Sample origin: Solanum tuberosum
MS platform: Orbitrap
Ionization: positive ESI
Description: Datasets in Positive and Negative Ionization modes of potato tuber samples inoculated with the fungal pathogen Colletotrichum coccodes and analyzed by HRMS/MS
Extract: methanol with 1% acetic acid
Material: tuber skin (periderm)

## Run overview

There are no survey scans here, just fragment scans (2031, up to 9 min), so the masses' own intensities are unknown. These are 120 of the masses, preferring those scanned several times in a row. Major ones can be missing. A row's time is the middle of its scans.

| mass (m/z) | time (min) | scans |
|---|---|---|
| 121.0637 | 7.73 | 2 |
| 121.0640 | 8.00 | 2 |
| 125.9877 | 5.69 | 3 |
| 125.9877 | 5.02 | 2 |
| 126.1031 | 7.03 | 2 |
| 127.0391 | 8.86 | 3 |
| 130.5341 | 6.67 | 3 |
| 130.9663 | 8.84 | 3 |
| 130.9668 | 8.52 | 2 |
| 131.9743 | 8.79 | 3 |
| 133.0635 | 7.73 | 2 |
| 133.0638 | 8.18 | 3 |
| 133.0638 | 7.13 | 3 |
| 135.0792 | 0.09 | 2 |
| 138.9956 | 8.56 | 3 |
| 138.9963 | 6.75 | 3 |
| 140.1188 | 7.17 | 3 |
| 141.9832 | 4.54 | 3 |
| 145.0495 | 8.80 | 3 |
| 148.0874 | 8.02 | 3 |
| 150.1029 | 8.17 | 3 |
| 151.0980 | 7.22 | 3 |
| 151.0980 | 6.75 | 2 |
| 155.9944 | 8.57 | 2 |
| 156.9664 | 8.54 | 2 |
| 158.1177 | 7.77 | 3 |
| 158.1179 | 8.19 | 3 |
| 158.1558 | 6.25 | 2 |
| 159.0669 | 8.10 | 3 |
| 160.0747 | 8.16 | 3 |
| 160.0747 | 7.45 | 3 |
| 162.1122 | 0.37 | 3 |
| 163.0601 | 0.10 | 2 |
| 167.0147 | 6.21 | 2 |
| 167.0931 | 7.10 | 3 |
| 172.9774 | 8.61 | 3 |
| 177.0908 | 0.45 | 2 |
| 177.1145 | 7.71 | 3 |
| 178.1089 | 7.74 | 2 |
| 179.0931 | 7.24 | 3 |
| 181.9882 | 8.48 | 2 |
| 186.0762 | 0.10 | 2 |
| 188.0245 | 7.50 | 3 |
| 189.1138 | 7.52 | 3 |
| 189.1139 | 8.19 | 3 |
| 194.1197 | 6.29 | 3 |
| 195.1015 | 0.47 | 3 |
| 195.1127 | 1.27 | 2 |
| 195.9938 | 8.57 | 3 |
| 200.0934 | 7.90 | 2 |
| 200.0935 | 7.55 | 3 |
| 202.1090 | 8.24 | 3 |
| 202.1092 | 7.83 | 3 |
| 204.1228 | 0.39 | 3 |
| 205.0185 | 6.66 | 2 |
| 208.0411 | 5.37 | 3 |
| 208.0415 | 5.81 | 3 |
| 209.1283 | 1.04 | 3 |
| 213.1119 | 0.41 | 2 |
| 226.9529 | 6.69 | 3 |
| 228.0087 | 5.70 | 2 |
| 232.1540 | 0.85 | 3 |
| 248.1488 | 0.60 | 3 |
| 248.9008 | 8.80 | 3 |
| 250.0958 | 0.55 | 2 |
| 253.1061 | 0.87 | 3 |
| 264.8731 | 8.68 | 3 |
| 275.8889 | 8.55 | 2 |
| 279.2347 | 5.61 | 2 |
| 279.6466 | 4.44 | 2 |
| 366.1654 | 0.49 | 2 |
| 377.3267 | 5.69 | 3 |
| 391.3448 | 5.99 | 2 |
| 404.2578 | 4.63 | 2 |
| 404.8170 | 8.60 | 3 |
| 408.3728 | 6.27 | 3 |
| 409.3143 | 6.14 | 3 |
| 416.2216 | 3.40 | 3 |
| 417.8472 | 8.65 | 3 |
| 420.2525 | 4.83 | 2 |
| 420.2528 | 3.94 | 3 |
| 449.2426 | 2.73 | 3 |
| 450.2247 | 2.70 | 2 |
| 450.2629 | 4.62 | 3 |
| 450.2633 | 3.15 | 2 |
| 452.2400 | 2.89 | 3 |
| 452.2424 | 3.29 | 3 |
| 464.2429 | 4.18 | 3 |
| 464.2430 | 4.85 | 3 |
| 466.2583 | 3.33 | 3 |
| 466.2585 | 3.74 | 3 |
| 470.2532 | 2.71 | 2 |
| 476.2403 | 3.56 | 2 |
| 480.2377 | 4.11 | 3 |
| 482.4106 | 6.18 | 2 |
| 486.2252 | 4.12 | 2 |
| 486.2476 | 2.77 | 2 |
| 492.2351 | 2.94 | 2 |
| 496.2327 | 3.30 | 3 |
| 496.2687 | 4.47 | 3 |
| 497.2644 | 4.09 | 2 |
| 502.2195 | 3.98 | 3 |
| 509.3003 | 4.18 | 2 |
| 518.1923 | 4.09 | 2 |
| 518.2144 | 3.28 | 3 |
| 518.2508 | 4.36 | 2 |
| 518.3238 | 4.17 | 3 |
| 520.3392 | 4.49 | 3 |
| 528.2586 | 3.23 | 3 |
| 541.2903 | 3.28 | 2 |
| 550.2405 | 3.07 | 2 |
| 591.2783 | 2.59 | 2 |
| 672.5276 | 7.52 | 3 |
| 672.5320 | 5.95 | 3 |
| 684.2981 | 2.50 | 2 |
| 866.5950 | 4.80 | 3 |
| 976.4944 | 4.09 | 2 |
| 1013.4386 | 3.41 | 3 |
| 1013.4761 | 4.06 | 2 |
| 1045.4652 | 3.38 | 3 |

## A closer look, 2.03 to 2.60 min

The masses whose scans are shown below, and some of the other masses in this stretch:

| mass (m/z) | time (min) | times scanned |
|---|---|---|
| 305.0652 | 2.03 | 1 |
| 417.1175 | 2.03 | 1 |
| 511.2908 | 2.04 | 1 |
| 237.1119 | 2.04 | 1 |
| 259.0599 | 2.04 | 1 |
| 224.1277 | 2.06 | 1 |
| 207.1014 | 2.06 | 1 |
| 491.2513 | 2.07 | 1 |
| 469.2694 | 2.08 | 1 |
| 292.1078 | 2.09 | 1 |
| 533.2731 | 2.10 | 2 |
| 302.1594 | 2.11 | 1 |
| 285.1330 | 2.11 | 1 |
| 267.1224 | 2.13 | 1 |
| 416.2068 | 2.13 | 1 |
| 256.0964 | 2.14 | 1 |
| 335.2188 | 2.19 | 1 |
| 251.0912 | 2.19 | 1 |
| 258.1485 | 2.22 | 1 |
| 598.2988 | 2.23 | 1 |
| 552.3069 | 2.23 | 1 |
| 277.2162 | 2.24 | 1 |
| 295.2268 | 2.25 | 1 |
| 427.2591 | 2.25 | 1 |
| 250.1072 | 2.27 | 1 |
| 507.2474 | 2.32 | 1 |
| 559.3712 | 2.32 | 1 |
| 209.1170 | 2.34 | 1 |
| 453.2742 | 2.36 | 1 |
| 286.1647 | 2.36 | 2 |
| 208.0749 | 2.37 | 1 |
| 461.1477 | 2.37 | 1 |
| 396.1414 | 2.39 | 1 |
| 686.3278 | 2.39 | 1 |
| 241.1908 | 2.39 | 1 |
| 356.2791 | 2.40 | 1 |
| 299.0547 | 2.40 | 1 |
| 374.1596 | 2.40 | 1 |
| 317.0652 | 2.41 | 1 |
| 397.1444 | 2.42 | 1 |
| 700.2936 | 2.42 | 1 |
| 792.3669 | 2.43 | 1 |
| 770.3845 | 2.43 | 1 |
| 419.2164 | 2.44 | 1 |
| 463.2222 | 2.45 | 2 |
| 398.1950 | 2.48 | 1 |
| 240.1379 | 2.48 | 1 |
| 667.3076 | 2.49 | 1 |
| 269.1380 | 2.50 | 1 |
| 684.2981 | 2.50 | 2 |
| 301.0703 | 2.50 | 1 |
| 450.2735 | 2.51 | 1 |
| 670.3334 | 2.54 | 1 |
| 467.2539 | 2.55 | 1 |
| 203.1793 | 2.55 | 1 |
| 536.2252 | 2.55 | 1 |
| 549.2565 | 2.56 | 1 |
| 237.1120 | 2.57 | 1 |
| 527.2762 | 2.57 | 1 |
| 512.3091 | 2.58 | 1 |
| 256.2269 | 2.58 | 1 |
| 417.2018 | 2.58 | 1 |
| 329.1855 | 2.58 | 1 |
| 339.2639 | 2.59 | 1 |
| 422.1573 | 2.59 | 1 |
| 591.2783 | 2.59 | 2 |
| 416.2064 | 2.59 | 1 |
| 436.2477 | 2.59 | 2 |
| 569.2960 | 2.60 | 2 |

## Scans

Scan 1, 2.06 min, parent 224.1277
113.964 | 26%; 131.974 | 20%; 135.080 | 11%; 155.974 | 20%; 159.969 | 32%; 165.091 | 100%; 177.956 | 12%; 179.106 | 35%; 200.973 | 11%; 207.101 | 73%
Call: Ion formula C12H18NO3+; adduct and structure open.
Peak formulas, by exact mass: 135.080 C9H11O+ (C3H7NO2 lost); 165.091 C10H13O2+ (C2H5NO lost); 179.106 C11H15O2+ (CH3NO lost); 207.101 C12H15O3+ (NH3 lost)

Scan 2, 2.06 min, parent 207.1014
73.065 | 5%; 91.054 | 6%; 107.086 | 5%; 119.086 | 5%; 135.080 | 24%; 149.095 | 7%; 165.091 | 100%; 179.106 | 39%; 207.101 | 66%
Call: Ion formula C12H15O3+; adduct and structure open.
Peak formulas, by exact mass: 73.065 C4H9O+; 91.054 C7H7+; 107.086 C8H11+; 119.086 C9H11+ (C3H4O3 lost); 135.080 C9H11O+ (C3H4O2 lost); 149.095 C10H13O+ (C2H2O2 lost); 165.091 C10H13O2+ (C2H2O lost); 179.106 C11H15O2+ (CO lost); 207.101 precursor

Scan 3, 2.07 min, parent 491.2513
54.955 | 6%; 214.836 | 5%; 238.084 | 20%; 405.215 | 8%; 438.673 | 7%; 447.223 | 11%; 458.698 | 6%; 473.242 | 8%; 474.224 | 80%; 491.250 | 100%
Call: Ion formula C27H36N2NaO5+; adduct and structure open. Another ion of the same compound would help confirm this.
Peak formulas, by exact mass: 238.084 C13H13NNaO2+; 405.215 C23H30N2NaO3+ (C4H6O2 lost); 473.242 C27H34N2NaO4+ (H2O lost); 474.224 C27H33NNaO5+ (NH3 lost); 491.250 precursor

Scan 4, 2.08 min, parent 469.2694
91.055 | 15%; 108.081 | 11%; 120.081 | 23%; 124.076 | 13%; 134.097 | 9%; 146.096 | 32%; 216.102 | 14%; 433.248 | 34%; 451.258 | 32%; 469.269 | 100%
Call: Ion formula C27H37N2O5+; adduct and structure open.
Peak formulas, by exact mass: 91.055 C7H7+; 108.081 C7H10N+; 120.081 C8H10N+; 124.076 C7H10NO+; 134.097 C9H12N+; 146.096 C10H12N+; 216.102 C13H14NO2+; 433.248 C27H33N2O3+ (2 H2O lost); 469.269 precursor

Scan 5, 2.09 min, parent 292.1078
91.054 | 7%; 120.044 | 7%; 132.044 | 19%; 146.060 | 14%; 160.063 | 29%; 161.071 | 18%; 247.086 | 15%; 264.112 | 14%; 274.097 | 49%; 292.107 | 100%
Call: C17H14N3O2+; most likely C17H13N3O2 as [M+H]+. No structure assigned.
Structure candidates for C17H13N3O2 [M+H]+, most likely first: O=C1Nc2ccccc2C1Cc1nc2ccccc2c(=O)[nH]1 (in silico), p=0.16; O=c1c2ccccc2nc2n1C1Nc3ccccc3C1(O)C2, p=0.05; something else, p=0.79
Peak formulas, by exact mass: 91.054 C7H7+; 120.044 C7H6NO+; 132.044 C8H6NO+; 146.060 C9H8NO+; 160.063 C9H8N2O+•; 161.071 C9H9N2O+; 274.097 C17H12N3O+ (H2O lost); 292.107 precursor

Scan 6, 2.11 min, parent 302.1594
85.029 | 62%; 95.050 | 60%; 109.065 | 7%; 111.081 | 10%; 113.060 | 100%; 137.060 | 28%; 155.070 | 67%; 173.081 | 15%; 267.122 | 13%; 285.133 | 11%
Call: C14H24NO6+; most likely C14H20O6 as [M+NH4]+. No structure assigned.
Structure candidates for C14H20O6 [M+NH4]+, most likely first: 10-epi-colletodiol, CC1CC=CC(=O)OC(C)CC(O)C(O)C=CC(=O)O1, p=0.21; Clonostachydiol, CC1CCC(O)C=CC(=O)OC(C)C(O)C=CC(=O)O1, p=0.05; something else, p=0.74
Peak formulas, by exact mass: 85.029 C4H5O2+; 95.050 C6H7O+; 109.065 C7H9O+; 111.081 C7H11O+; 113.060 C6H9O2+; 137.060 C8H9O2+; 155.070 C8H11O3+; 173.081 C8H13O4+; 267.122 C14H19O5+ (H2O + NH3 lost)

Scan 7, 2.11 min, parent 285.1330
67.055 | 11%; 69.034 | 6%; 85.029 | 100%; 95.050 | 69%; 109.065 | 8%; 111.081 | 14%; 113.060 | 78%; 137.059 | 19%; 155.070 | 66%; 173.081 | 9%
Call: Comes out with scan 6, and together they fit one molecule, C14H20O6, as [M+NH4]+ there and [M+H]+ here. The ion is then C14H21O6+.
Structure candidates for C14H20O6 [M+H]+, most likely first: 10-epi-colletodiol, CC1CC=CC(=O)OC(C)CC(O)C(O)C=CC(=O)O1, p=0.34; Clonostachydiol, CC1CCC(O)C=CC(=O)OC(C)C(O)C=CC(=O)O1, p=0.05; something else, p=0.61
Peak formulas, by exact mass: 67.055 C5H7+; 69.034 C4H5O+; 85.029 C4H5O2+; 95.050 C6H7O+; 109.065 C7H9O+; 111.081 C7H11O+; 113.060 C6H9O2+; 137.059 C8H9O2+; 155.070 C8H11O3+; 173.081 C8H13O4+

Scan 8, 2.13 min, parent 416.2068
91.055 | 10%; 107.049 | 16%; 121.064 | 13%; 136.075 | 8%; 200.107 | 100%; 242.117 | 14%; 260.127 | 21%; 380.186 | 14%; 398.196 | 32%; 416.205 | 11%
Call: C23H30NO6+; most likely C23H29NO6 as [M+H]+. No structure assigned.
Peak formulas, by exact mass: 91.055 C7H7+; 107.049 C7H7O+; 121.064 C8H9O+; 136.075 C8H10NO+; 200.107 C13H14NO+; 242.117 C15H16NO2+; 380.186 C23H26NO4+ (2 H2O lost); 398.196 C23H28NO5+ (H2O lost); 416.205 precursor

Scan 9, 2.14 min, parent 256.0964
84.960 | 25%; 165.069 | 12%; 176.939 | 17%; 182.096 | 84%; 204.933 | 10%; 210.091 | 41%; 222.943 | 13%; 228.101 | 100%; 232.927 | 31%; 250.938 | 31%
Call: Ion formula probably C15H14NO3+.
Peak formulas, by exact mass: 165.069 C13H9+ (C2H5NO3 lost); 182.096 C13H12N+ (C2H2O3 lost); 210.091 C14H12NO+ (CH2O2 lost); 228.101 C14H14NO2+ (CO lost)

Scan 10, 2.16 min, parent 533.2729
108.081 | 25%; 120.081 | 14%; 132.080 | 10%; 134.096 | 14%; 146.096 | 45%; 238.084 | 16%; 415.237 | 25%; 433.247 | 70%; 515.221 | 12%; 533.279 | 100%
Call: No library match. No confident formula. Low-mass fragments fit 146.096 C10H12N+, 134.096 C9H12N+, 120.081 C8H10N+, 108.081 C7H10N+.

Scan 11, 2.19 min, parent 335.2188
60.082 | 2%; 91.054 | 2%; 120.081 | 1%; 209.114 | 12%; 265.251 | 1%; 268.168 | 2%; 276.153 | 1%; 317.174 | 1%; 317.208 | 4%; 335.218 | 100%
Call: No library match. Ranked ion formulas (unconfirmed): C15H31N2O6+, score 0.09. Low-mass fragments fit 120.081 C8H10N+, 91.054 C7H7+, 60.082 C3H10N+.

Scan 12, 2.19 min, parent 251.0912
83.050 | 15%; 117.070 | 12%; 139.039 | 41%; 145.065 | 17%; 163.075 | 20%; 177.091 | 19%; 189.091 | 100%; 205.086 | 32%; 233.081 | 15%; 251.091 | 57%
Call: C13H15O5+; most likely C13H14O5 as [M+H]+. No structure assigned.
Peak formulas, by exact mass: 83.050 C5H7O+; 117.070 C9H9+; 139.039 C7H7O3+; 145.065 C10H9O+; 163.075 C10H11O2+ (C3H4O3 lost); 177.091 C11H13O2+ (C2H2O3 lost); 189.091 C12H13O2+ (CH2O3 lost); 205.086 C12H13O3+ (CH2O2 lost); 233.081 C13H13O4+ (H2O lost); 251.091 precursor

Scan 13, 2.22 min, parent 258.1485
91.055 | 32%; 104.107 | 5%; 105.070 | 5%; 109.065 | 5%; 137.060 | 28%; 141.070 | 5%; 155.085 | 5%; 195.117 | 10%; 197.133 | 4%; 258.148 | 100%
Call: Ion formula C16H20NO2+; adduct and structure open.
Peak formulas, by exact mass: 91.055 C7H7+; 104.107 C5H14NO+; 105.070 C8H9+; 109.065 C7H9O+; 137.060 C8H9O2+; 141.070 C11H9+; 155.085 C12H11+; 195.117 C15H15+ (CH5NO2 lost); 197.133 C15H17+ (CH3NO2 lost); 258.148 precursor

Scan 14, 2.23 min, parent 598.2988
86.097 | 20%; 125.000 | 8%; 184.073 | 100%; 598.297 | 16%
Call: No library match. Ranked ion formulas (unconfirmed): C31H45NNaO9+, score 0.18. Low-mass fragments fit 86.097 C5H12N+.

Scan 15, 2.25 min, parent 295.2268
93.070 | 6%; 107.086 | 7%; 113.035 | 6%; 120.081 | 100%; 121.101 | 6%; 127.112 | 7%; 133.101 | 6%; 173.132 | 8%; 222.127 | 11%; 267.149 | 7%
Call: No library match. No confident formula. Low-mass fragments fit 133.101 C10H13+, 127.112 C8H15O+, 121.101 C9H13+, 107.086 C8H11+, 93.070 C7H9+.

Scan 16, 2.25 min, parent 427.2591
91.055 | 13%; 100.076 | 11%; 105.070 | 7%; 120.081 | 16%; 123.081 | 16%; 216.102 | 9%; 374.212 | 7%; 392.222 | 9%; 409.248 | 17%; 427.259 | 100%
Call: Ion formula probably C25H35N2O4+.
Peak formulas, by exact mass: 91.055 C7H7+; 100.076 C5H10NO+; 105.070 C8H9+; 120.081 C8H10N+; 123.081 C8H11O+; 216.102 C13H14NO2+; 374.212 C25H28NO2+ (2 H2O + NH3 lost); 392.222 C25H30NO3+ (H2O + NH3 lost); 409.248 C25H33N2O3+ (H2O lost); 427.259 precursor

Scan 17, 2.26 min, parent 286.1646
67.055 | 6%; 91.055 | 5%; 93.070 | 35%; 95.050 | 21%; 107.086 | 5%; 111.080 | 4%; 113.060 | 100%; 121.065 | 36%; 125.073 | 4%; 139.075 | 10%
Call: C14H24NO5+; most likely C14H20O5 as [M+NH4]+. No structure assigned.
Structure candidates for C14H20O5 [M+NH4]+, most likely first: CC1CC=CC(=O)OC(C)CCC(O)C=CC(=O)O1, p=0.14; Colletol, CC1CC=CC(=O)OC(C)CC(O)CC=CC(=O)O1, p=0.04; something else, p=0.82
Peak formulas, by exact mass: 67.055 C5H7+; 91.055 C7H7+; 93.070 C7H9+; 95.050 C6H7O+; 107.086 C8H11+; 111.080 C7H11O+; 113.060 C6H9O2+; 121.065 C8H9O+; 139.075 C8H11O2+

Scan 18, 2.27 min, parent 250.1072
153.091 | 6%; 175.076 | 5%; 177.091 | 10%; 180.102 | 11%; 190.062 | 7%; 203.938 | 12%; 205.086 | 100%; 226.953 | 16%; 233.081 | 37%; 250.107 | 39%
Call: Ion formula probably C13H16NO4+.
Peak formulas, by exact mass: 153.091 C9H13O2+ (C4H3NO2 lost); 175.076 C11H11O2+ (C2H5NO2 lost); 177.091 C11H13O2+ (C2H3NO2 lost); 180.102 C10H14NO2+ (C3H2O2 lost); 205.086 C12H13O3+ (CH3NO lost); 233.081 C13H13O4+ (NH3 lost); 250.107 precursor

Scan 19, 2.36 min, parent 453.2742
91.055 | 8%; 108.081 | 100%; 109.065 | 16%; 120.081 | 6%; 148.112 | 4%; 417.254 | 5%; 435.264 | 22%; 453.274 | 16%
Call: Ion formula probably C27H37N2O4+.
Peak formulas, by exact mass: 91.055 C7H7+; 108.081 C7H10N+; 109.065 C7H9O+; 120.081 C8H10N+; 148.112 C10H14N+; 417.254 C27H33N2O2+ (2 H2O lost); 435.264 C27H35N2O3+ (H2O lost); 453.274 precursor

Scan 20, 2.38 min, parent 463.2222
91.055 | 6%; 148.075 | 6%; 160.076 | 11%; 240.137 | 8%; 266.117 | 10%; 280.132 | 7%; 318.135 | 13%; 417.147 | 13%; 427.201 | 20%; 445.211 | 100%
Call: C27H31N2O5+; most likely C27H30N2O5 as [M+H]+. No structure assigned.

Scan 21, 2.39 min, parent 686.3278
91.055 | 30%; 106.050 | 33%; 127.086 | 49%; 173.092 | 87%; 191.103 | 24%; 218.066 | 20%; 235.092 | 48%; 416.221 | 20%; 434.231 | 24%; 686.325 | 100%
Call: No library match. No confident formula. Low-mass fragments fit 173.092 C7H13N2O3+, 106.050 C3H8NO3+, 91.055 C7H7+.

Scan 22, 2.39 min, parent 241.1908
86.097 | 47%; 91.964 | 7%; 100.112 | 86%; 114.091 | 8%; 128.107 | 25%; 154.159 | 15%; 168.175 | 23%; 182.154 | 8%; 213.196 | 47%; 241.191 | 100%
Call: C13H25N2O2+; most likely C13H24N2O2 as [M+H]+. No structure assigned.
Structure candidates for C13H24N2O2 [M+H]+, most likely first: 1-methyl-3,6-bis(2-methylpropyl)piperazine-2,5-dione, CC(C)CC1NC(=O)C(CC(C)C)N(C)C1=O, p=0.35; CCC(C)C1NC(=O)C(CC(C)C)N(C)C1=O, p=0.05; CCC(C)C1C(=O)NC(CC(C)C)C(=O)N1C, p=0.05; something else, p=0.55
Peak formulas, by exact mass: 86.097 C5H12N+; 100.112 C6H14N+; 114.091 C6H12NO+; 128.107 C7H14NO+; 154.159 C10H20N+ (C3H5NO2 lost); 168.175 C11H22N+ (C2H3NO2 lost); 182.154 C11H20NO+ (C2H5NO lost); 241.191 precursor

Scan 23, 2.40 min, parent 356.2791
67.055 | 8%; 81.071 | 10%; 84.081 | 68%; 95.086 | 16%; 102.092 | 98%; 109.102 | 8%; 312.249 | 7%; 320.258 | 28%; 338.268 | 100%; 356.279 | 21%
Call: Ion formula probably C20H38NO4+.
Peak formulas, by exact mass: 67.055 C5H7+; 81.071 C6H9+; 84.081 C5H10N+; 95.086 C7H11+; 102.092 C5H12NO+; 109.102 C8H13+; 356.279 precursor

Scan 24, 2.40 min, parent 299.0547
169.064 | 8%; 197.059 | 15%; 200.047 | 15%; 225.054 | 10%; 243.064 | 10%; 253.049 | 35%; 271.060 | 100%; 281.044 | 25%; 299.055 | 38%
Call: Ion formula C16H11O6+; adduct and structure open.

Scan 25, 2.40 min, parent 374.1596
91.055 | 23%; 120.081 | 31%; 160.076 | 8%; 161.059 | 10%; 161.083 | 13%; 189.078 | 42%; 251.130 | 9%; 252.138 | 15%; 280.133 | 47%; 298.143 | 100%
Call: C20H24NO6+; most likely C20H23NO6 as [M+H]+. No structure assigned.
Peak formulas, by exact mass: 91.055 C7H7+; 120.081 C8H10N+; 160.076 C10H10NO+; 161.059 C10H9O2+; 189.078 C11H11NO2+•; 252.138 C17H18NO+; 280.133 C18H18NO2+ (C2H6O4 lost)

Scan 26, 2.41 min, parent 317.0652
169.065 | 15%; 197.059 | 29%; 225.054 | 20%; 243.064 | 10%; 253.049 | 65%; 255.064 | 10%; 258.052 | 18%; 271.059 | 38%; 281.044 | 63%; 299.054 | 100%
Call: Ion formula C16H13O7+; adduct and structure open.

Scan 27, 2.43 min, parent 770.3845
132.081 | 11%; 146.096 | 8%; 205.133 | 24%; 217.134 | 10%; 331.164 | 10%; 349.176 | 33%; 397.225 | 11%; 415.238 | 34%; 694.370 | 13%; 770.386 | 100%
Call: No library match. No confident formula. Low-mass fragments fit 132.081 C9H10N+.

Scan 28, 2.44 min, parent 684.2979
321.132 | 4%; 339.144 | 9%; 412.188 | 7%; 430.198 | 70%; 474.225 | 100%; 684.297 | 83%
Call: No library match. Ranked ion formulas (unconfirmed): C34H47NNaO12+, score 0.19; C29H51NO15P+, score 0.18.

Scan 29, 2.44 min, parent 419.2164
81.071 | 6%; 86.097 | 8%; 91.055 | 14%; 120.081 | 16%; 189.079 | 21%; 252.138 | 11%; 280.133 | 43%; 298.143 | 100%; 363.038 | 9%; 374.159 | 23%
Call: Ion formula probably C22H31N2O6+.
Peak formulas, by exact mass: 81.071 C6H9+; 86.097 C5H12N+; 91.055 C7H7+; 120.081 C8H10N+; 189.079 C11H11NO2+•; 252.138 C17H18NO+; 298.143 C18H20NO3+; 374.159 C20H24NO6+ (C2H7N lost)

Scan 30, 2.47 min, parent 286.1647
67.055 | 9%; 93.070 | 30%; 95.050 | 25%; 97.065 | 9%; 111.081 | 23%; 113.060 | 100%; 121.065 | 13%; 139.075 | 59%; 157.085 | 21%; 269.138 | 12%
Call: Ion formula C14H24NO5+; adduct and structure open.
Peak formulas, by exact mass: 67.055 C5H7+; 93.070 C7H9+; 95.050 C6H7O+; 97.065 C6H9O+; 111.081 C7H11O+; 113.060 C6H9O2+; 121.065 C8H9O+; 139.075 C8H11O2+; 269.138 C14H21O5+ (NH3 lost)

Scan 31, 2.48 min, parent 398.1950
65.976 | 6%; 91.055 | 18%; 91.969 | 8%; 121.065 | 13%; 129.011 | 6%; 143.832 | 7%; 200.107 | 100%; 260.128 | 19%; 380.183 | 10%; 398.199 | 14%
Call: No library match. No confident formula. Low-mass fragments fit 121.065 C8H9O+, 91.055 C7H7+.

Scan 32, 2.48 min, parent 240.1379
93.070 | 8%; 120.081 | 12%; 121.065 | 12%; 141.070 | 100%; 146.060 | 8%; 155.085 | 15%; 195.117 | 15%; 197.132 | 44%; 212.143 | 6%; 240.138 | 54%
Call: Ion formula C16H18NO+; adduct and structure open.
Peak formulas, by exact mass: 93.070 C7H9+; 120.081 C8H10N+; 121.065 C8H9O+; 141.070 C11H9+ (C5H9NO lost); 146.060 C9H8NO+ (C7H10 lost); 155.085 C12H11+ (C4H7NO lost); 195.117 C15H15+ (CH3NO lost); 197.132 C15H17+ (HNCO lost); 240.138 precursor

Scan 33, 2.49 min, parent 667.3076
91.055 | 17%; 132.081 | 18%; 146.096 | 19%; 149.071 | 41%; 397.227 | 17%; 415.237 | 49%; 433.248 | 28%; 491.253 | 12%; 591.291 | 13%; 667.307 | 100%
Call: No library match. No confident formula. Low-mass fragments fit 146.096 C10H12N+, 132.081 C9H10N+, 91.055 C7H7+.

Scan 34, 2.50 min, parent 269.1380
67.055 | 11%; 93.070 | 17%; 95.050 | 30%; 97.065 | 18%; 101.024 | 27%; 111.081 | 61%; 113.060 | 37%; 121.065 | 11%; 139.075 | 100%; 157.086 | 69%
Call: C14H21O5+; most likely C14H20O5 as [M+H]+. No structure assigned.
Structure candidates for C14H20O5 [M+H]+, most likely first: CC1CCC(=O)CCC(=O)OC(C)CC=CC(=O)O1 (in silico), p=0.08; Colletol, CC1CC=CC(=O)OC(C)CC(O)CC=CC(=O)O1, p=0.06; something else, p=0.86
Peak formulas, by exact mass: 67.055 C5H7+; 93.070 C7H9+; 95.050 C6H7O+; 97.065 C6H9O+; 101.024 C4H5O3+; 111.081 C7H11O+; 113.060 C6H9O2+; 121.065 C8H9O+; 139.075 C8H11O2+; 157.086 C8H13O3+

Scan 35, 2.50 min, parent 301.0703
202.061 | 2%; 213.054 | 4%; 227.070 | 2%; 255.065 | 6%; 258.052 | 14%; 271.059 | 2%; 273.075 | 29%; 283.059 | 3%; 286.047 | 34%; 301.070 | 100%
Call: Ion formula C16H13O6+; adduct and structure open.
Peak formulas, by exact mass: 255.065 C15H11O4+ (CH2O2 lost); 258.052 C14H10O5+•; 286.047 C15H10O6+•; 301.070 precursor

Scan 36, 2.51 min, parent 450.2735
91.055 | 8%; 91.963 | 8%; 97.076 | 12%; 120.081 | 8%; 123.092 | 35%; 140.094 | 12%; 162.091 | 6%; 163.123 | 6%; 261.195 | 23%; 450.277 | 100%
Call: Ion formula probably C27H36N3O3+. This scan alone may not settle the call.
Peak formulas, by exact mass: 91.055 C7H7+; 97.076 C5H9N2+; 120.081 C8H10N+; 123.092 C7H11N2+; 162.091 C10H12NO+; 163.123 C10H15N2+; 450.277 precursor

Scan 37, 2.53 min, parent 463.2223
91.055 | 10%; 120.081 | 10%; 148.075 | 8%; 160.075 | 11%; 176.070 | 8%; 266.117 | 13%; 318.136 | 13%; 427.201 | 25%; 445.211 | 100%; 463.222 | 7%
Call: C27H31N2O5+; most likely C27H30N2O5 as [M+H]+. No structure assigned.

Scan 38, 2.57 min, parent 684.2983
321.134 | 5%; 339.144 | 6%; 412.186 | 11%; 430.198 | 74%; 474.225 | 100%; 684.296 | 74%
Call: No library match. Ranked ion formulas (unconfirmed): C34H47NNaO12+, score 0.22.

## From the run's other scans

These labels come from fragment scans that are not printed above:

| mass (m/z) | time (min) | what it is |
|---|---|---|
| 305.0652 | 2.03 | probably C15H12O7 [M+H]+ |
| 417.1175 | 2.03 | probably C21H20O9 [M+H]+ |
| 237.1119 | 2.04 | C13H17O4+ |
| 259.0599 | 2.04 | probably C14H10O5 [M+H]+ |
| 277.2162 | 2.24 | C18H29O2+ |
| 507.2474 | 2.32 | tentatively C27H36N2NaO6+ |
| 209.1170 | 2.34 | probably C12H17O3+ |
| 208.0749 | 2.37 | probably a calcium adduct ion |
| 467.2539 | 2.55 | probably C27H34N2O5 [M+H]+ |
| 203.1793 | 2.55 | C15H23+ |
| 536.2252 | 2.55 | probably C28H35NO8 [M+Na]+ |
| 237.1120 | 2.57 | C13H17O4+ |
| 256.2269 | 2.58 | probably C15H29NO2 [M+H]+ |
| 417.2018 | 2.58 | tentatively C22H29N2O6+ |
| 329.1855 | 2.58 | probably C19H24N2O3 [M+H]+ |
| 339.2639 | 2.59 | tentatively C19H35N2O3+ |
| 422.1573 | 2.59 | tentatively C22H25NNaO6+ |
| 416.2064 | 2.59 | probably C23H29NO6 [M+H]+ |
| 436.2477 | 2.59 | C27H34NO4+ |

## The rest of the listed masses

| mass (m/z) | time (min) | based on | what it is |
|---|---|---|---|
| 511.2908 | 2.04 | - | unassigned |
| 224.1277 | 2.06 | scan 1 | C12H18NO3+ |
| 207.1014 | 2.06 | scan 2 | C12H15O3+ |
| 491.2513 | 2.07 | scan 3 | probably C27H36N2NaO5+ |
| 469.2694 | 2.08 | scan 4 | C27H37N2O5+ |
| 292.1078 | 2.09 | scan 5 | probably C17H13N3O2 [M+H]+ |
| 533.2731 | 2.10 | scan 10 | unassigned |
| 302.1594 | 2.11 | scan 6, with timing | probably [M+NH4]+ of the molecule that gives 285.1330 (C14H20O6) |
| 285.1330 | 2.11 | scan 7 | probably C14H20O6 [M+H]+ |
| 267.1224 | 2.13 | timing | probably [M+H-H2O]+ of the molecule that gives 285.1330 (C14H20O6) |
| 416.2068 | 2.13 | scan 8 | probably C23H29NO6 [M+H]+ |
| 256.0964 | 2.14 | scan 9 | tentatively C15H14NO3+ |
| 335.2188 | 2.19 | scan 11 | unassigned |
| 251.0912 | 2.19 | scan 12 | probably C13H14O5 [M+H]+ |
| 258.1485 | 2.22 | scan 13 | C16H20NO2+ |
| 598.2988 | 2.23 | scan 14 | unassigned |
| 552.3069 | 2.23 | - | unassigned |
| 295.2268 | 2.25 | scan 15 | unassigned |
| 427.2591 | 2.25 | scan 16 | tentatively C25H35N2O4+ |
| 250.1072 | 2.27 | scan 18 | tentatively C13H16NO4+ |
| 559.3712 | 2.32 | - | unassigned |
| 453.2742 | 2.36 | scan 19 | tentatively C27H37N2O4+ |
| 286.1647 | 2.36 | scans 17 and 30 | probably C14H20O5 [M+NH4]+ |
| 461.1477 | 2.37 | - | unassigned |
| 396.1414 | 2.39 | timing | probably [M+Na]+ of the molecule that gives 374.1596 (C20H23NO6) |
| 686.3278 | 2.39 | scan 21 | unassigned |
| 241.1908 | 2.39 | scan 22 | probably C13H24N2O2 [M+H]+ |
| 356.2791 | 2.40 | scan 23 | tentatively C20H38NO4+ |
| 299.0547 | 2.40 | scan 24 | probably C16H11O6+ |
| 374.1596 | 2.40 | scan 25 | probably C20H23NO6 [M+H]+ |
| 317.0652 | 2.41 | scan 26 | probably C16H13O7+ |
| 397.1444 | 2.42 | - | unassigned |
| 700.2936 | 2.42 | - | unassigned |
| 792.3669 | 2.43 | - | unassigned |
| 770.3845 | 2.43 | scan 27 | unassigned |
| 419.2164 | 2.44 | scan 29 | tentatively C22H31N2O6+ |
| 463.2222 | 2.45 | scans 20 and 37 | probably C27H30N2O5 [M+H]+ |
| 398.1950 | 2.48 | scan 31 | unassigned |
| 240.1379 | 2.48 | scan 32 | C16H18NO+ |
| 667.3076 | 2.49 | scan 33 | unassigned |
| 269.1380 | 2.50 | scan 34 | probably C14H20O5 [M+H]+ |
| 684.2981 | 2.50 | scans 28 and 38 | unassigned |
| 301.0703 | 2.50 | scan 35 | C16H13O6+ |
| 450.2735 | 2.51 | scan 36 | tentatively C27H36N3O3+ |
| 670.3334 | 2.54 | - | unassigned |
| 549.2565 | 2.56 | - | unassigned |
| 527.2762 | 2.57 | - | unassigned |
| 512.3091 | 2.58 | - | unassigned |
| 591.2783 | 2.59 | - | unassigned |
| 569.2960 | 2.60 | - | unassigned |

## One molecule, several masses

- At 2.11 min, 3 masses probably come from one molecule, C14H20O6: 285.1330 [M+H]+, 302.1594 [M+NH4]+ and 267.1224 [M+H-H2O]+.
- At 2.40 min, 2 masses probably come from one molecule, C20H23NO6: 374.1596 [M+H]+ and 396.1414 [M+Na]+.